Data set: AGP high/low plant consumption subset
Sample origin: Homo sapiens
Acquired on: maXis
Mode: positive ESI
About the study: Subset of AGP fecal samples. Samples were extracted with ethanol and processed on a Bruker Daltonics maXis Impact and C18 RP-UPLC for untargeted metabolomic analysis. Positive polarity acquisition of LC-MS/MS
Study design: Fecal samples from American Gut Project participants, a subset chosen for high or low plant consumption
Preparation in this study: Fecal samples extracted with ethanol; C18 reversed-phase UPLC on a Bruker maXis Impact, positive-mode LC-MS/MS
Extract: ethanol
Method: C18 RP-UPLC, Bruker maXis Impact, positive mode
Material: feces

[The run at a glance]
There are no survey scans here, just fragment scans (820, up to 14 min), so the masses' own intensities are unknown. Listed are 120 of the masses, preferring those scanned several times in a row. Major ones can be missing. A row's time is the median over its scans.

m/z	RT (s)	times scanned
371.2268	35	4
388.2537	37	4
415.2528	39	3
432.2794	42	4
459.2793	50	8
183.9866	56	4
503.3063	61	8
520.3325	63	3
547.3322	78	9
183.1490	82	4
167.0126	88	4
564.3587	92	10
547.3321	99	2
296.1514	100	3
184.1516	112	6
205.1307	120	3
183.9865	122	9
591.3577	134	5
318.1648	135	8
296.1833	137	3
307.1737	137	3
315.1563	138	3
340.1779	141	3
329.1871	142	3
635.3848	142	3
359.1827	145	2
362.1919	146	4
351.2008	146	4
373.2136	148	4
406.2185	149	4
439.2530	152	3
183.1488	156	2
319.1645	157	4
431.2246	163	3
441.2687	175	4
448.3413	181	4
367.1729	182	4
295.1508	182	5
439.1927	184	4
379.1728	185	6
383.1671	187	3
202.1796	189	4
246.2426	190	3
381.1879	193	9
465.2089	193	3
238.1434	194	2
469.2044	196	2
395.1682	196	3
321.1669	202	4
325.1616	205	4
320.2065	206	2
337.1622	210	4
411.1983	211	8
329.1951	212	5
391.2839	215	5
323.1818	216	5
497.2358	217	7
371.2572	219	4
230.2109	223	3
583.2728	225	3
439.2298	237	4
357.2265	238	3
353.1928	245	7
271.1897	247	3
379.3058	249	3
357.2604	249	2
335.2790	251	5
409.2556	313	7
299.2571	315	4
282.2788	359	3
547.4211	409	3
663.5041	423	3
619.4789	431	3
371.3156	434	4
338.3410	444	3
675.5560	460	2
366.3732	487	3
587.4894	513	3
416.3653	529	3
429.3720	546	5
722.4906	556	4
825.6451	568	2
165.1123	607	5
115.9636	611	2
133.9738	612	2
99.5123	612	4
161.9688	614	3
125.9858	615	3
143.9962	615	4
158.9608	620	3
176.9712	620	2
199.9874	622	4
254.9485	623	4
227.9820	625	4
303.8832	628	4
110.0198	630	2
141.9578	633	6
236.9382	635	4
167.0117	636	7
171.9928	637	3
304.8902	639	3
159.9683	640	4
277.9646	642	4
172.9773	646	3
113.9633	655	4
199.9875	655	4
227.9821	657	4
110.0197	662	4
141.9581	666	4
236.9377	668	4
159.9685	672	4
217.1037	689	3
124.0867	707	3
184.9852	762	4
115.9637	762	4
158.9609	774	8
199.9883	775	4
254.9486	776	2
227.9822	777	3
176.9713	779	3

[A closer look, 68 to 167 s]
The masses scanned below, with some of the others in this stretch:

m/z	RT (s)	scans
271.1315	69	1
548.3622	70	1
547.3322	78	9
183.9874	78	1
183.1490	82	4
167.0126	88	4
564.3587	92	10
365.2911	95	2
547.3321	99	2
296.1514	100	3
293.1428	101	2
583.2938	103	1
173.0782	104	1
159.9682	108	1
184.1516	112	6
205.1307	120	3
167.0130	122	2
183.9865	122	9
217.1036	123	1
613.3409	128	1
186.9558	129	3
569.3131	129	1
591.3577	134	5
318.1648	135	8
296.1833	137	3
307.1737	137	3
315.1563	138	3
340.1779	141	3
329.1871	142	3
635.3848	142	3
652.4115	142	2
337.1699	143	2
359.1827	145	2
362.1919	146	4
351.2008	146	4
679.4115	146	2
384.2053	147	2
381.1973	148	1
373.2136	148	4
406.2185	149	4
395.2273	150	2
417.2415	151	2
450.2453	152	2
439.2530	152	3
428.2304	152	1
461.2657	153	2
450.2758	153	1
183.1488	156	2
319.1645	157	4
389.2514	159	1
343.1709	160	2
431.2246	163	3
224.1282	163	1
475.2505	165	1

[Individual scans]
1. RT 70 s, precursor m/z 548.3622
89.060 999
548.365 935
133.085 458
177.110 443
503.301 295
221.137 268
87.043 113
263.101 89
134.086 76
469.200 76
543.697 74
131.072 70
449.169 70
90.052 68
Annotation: No formula scored well. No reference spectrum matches.

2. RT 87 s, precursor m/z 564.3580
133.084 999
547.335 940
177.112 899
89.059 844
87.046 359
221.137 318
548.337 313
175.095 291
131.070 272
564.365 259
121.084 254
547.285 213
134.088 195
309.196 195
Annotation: Ion formula C24H54NO13+; adduct and structure open.

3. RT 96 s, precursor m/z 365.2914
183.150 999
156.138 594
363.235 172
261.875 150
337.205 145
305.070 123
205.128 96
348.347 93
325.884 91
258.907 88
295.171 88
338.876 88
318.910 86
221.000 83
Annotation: Ion formula C20H37N4O2+; adduct and structure open. This scan alone may not settle the call.

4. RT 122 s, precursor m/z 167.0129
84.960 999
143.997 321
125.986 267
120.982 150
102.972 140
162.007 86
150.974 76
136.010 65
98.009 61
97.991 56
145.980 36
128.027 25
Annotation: Likely inorganic or metal-containing ion.

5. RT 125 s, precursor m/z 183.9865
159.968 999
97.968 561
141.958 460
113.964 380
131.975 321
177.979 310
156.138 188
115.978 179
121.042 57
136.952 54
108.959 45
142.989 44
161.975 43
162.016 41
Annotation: Likely inorganic or metal-containing ion.

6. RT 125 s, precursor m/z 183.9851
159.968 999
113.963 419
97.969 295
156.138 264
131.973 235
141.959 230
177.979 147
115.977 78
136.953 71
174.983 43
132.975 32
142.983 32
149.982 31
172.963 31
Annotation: Likely inorganic or metal-containing ion.

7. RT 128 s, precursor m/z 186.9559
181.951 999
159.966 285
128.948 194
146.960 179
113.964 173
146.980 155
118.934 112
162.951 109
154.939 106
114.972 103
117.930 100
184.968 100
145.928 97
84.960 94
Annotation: Likely inorganic or metal-containing ion.

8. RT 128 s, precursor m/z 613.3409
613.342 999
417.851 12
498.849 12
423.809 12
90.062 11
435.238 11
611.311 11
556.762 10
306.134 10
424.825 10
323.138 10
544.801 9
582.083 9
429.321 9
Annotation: Ion formula C26H54NaO14+; adduct and structure open. Another ion of the same compound would help confirm this.

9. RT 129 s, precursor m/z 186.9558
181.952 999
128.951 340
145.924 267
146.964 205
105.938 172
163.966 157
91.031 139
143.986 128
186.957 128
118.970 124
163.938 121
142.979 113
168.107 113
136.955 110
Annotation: Likely inorganic or metal-containing ion.

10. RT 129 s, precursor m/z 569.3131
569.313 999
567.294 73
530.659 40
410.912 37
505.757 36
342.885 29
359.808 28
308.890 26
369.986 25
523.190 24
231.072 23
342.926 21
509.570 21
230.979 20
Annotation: Best ion formula, uncertain: C24H50NaO13+. Another ion of the same compound would help confirm this.

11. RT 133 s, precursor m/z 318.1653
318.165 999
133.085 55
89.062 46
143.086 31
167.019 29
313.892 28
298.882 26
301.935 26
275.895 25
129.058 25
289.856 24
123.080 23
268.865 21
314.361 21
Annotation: No formula scored well. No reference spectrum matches.

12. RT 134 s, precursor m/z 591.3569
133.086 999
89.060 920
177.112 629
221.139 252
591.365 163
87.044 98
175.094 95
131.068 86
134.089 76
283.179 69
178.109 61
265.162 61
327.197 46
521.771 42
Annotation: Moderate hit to HO-PEG13-OH, OCCOCCOCCOCCOCCOCCOCCOCCOCCOCCOCCOCCOCCO; C26H54O14 as [M+H]+. The formula is firmer than the structure.
Annotated peaks:
  m/z 87.044 C4H7O2+
  m/z 89.060 C4H9O2+
  m/z 133.086 C6H13O3+
  m/z 177.112 C8H17O4+
  m/z 221.139 C10H21O5+

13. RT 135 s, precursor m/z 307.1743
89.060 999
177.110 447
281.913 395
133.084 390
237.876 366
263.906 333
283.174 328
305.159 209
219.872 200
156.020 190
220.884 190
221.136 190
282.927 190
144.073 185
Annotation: No formula scored well. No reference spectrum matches.

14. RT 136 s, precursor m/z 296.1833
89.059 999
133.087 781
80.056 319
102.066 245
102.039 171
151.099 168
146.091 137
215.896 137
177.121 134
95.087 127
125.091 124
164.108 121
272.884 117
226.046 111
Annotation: No formula scored well. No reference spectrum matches.

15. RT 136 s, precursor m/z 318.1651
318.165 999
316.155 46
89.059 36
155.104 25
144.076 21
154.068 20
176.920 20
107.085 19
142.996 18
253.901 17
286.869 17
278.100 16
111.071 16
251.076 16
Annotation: No formula scored well. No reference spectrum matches.

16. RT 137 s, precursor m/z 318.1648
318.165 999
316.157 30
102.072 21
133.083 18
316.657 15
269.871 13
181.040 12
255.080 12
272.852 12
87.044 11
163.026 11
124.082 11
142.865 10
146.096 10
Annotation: No formula scored well. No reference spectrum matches.

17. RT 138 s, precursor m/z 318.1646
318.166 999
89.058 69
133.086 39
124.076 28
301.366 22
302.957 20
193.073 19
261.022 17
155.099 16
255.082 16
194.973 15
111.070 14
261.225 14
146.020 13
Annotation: No formula scored well. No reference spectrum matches.

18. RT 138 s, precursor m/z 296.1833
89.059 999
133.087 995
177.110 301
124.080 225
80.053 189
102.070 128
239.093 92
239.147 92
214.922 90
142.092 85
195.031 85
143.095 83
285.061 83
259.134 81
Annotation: No formula scored well. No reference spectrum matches.

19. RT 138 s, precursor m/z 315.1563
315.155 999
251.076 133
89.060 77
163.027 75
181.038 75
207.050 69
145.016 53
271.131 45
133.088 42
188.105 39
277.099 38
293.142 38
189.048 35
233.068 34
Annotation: No formula scored well. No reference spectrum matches.

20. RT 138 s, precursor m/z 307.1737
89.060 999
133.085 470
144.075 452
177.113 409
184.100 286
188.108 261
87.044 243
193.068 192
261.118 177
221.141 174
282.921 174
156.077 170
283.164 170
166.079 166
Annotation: No formula scored well. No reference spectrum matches.

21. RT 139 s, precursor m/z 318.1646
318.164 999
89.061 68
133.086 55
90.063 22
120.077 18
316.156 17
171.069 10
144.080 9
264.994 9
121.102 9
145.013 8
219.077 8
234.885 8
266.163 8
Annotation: No formula scored well. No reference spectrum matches.

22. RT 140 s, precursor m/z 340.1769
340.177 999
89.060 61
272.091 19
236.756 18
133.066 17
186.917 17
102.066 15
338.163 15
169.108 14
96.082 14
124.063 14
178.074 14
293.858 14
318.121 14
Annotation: No formula scored well. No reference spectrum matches.

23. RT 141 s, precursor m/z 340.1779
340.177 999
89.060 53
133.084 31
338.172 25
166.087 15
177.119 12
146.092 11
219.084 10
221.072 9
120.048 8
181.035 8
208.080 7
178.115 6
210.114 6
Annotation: No formula scored well. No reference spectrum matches.

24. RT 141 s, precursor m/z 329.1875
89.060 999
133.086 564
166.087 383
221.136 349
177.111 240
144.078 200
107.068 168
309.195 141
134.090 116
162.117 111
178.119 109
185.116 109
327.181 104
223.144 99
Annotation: No formula scored well. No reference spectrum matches.

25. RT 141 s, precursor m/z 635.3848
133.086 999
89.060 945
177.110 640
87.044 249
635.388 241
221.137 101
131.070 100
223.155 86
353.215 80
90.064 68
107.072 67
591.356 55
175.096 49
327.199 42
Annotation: Likely HO-PEG14-OH, OCCOCCOCCOCCOCCOCCOCCOCCOCCOCCOCCOCCOCCOCCO (C28H58O15, [M+H]+).
Annotated peaks:
  m/z 87.044 C4H7O2+
  m/z 89.060 C4H9O2+ from *CCOCCO
  m/z 131.070 C6H11O3+
  m/z 133.086 C6H13O3+ from *CCOCCOCCO
  m/z 175.096 C8H15O4+
  m/z 221.137 C10H21O5+ from *CCOCCOCCOCCOCCO
  m/z 223.155 C10H23O5+ from *CCOCCOCCOCCOCCO
  m/z 327.199 C14H31O8+ from *OCCOCCOCCOCCOCCOCCOCCO
  m/z 353.215 C16H33O8+ from *CCOCCOCCOCCOCCOCCOCCOCCO
  m/z 591.356 C26H55O14+ (C2H4O lost)
  m/z 635.388 precursor
Chance of each structure for C28H58O15 [M+H]+:
  79% HO-PEG14-OH, OCCOCCOCCOCCOCCOCCOCCOCCOCCOCCOCCOCCOCCOCCO
  21% not listed

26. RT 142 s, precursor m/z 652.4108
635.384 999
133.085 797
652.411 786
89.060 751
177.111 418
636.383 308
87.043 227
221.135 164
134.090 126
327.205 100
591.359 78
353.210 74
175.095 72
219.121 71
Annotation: Appears at about the same time as scan 25, and the two masses fit one molecule, C28H58O15, as [M+H]+ there and [M+NH4]+ here. Likely HO-PEG14-OH, OCCOCCOCCOCCOCCOCCOCCOCCOCCOCCOCCOCCOCCOCCO (C28H58O15, [M+NH4]+). Likely class: Organooxygen compounds.
Annotated peaks:
  m/z 87.043 C4H7O2+
  m/z 89.060 C4H9O2+ from *CCOCCO
  m/z 133.085 C6H13O3+ from *CCOCCOCCO
  m/z 175.095 C8H15O4+
  m/z 177.111 C8H17O4+ from *CCOCCOCCOCCO
  m/z 353.210 C23H29O3+
  m/z 591.359 C26H55O14+ from *OCCOCCOCCOCCOCCOCCOCCOCCOCCOCCOCCOCCOCCO
  m/z 635.384 C28H59O15+ (NH3 lost)
  m/z 652.411 precursor
Chance of each structure for C28H58O15 [M+NH4]+:
  74% HO-PEG14-OH, OCCOCCOCCOCCOCCOCCOCCOCCOCCOCCOCCOCCOCCOCCO
  26% not listed

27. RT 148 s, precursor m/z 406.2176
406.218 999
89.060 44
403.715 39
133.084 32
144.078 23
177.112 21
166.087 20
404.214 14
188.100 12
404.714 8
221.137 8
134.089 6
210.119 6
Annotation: No formula scored well. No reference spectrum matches.

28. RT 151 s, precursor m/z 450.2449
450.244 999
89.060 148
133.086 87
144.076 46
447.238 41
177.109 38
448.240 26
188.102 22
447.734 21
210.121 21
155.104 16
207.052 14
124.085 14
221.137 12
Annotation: No formula scored well. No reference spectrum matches.

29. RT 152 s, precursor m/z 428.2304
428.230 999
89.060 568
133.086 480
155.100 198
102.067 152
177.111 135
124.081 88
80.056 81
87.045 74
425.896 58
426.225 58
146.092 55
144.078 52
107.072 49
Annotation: No formula scored well. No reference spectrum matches.

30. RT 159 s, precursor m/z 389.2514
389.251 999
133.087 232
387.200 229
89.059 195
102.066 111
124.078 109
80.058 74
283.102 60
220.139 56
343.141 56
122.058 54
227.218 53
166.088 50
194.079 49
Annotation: No formula scored well. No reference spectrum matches.

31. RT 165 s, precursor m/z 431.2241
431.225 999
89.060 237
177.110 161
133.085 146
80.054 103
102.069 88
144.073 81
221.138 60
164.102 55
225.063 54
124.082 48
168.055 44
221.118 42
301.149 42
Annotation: No formula scored well. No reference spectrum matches.

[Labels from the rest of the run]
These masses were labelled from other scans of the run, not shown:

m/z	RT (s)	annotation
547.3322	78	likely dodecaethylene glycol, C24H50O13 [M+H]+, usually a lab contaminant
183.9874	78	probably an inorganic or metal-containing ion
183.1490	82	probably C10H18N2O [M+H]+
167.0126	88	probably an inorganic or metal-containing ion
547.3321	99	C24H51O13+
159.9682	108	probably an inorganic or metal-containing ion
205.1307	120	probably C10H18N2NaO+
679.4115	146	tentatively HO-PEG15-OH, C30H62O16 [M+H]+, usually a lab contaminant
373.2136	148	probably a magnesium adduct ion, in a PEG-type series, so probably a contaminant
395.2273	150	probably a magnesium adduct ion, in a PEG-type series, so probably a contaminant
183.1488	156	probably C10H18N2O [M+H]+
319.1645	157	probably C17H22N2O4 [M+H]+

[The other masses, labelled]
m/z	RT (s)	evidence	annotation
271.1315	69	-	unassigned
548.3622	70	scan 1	unassigned
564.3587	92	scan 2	probably C24H54NO13+
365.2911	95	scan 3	probably C20H37N4O2+
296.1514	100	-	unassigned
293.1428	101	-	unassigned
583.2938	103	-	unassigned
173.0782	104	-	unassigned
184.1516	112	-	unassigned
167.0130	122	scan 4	probably an inorganic or metal-containing ion
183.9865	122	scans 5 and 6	probably an inorganic or metal-containing ion
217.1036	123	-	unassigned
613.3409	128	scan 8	probably C26H54NaO14+
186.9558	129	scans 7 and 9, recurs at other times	probably an inorganic or metal-containing ion (perhaps background, or a peak's tail)
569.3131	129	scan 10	tentatively C24H50NaO13+
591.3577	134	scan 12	tentatively HO-PEG13-OH or an isomer, C26H54O14 [M+H]+, usually a lab contaminant
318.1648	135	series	likely an ethoxylated polymer, one of a series 44.026 Da apart in neutral mass
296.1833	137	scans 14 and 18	unassigned
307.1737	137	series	likely an ethoxylated polymer, one of a series 44.026 Da apart in neutral mass
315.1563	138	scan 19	unassigned
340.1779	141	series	likely an ethoxylated polymer, one of a series 44.026 Da apart in neutral mass
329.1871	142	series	likely an ethoxylated polymer, one of a series 44.026 Da apart in neutral mass
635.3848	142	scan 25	likely HO-PEG14-OH, C28H58O15 [M+H]+, usually a lab contaminant
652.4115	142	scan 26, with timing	probably [M+NH4]+ of the molecule that gives 635.3848 (likely HO-PEG14-OH), usually a lab contaminant
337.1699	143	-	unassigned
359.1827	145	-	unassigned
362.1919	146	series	likely an ethoxylated polymer, one of a series 44.026 Da apart in neutral mass
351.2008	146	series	likely an ethoxylated polymer, one of a series 44.026 Da apart in neutral mass
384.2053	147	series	likely an ethoxylated polymer, one of a series 44.026 Da apart in neutral mass
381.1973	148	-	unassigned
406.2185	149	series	likely an ethoxylated polymer, one of a series 44.026 Da apart in neutral mass
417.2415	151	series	likely an ethoxylated polymer, one of a series 44.026 Da apart in neutral mass
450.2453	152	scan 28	unassigned
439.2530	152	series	likely an ethoxylated polymer, one of a series 44.026 Da apart in neutral mass
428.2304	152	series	likely an ethoxylated polymer, one of a series 44.026 Da apart in neutral mass
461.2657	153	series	likely an ethoxylated polymer, one of a series 44.026 Da apart in neutral mass
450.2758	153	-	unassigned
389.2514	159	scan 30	unassigned
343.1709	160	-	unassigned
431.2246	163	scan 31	unassigned
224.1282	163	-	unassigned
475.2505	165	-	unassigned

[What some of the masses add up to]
- At 142 s, 2 masses probably come from one molecule, likely HO-PEG14-OH (C28H58O15), usually a lab contaminant: 635.3848 [M+H]+ and 652.4115 [M+NH4]+.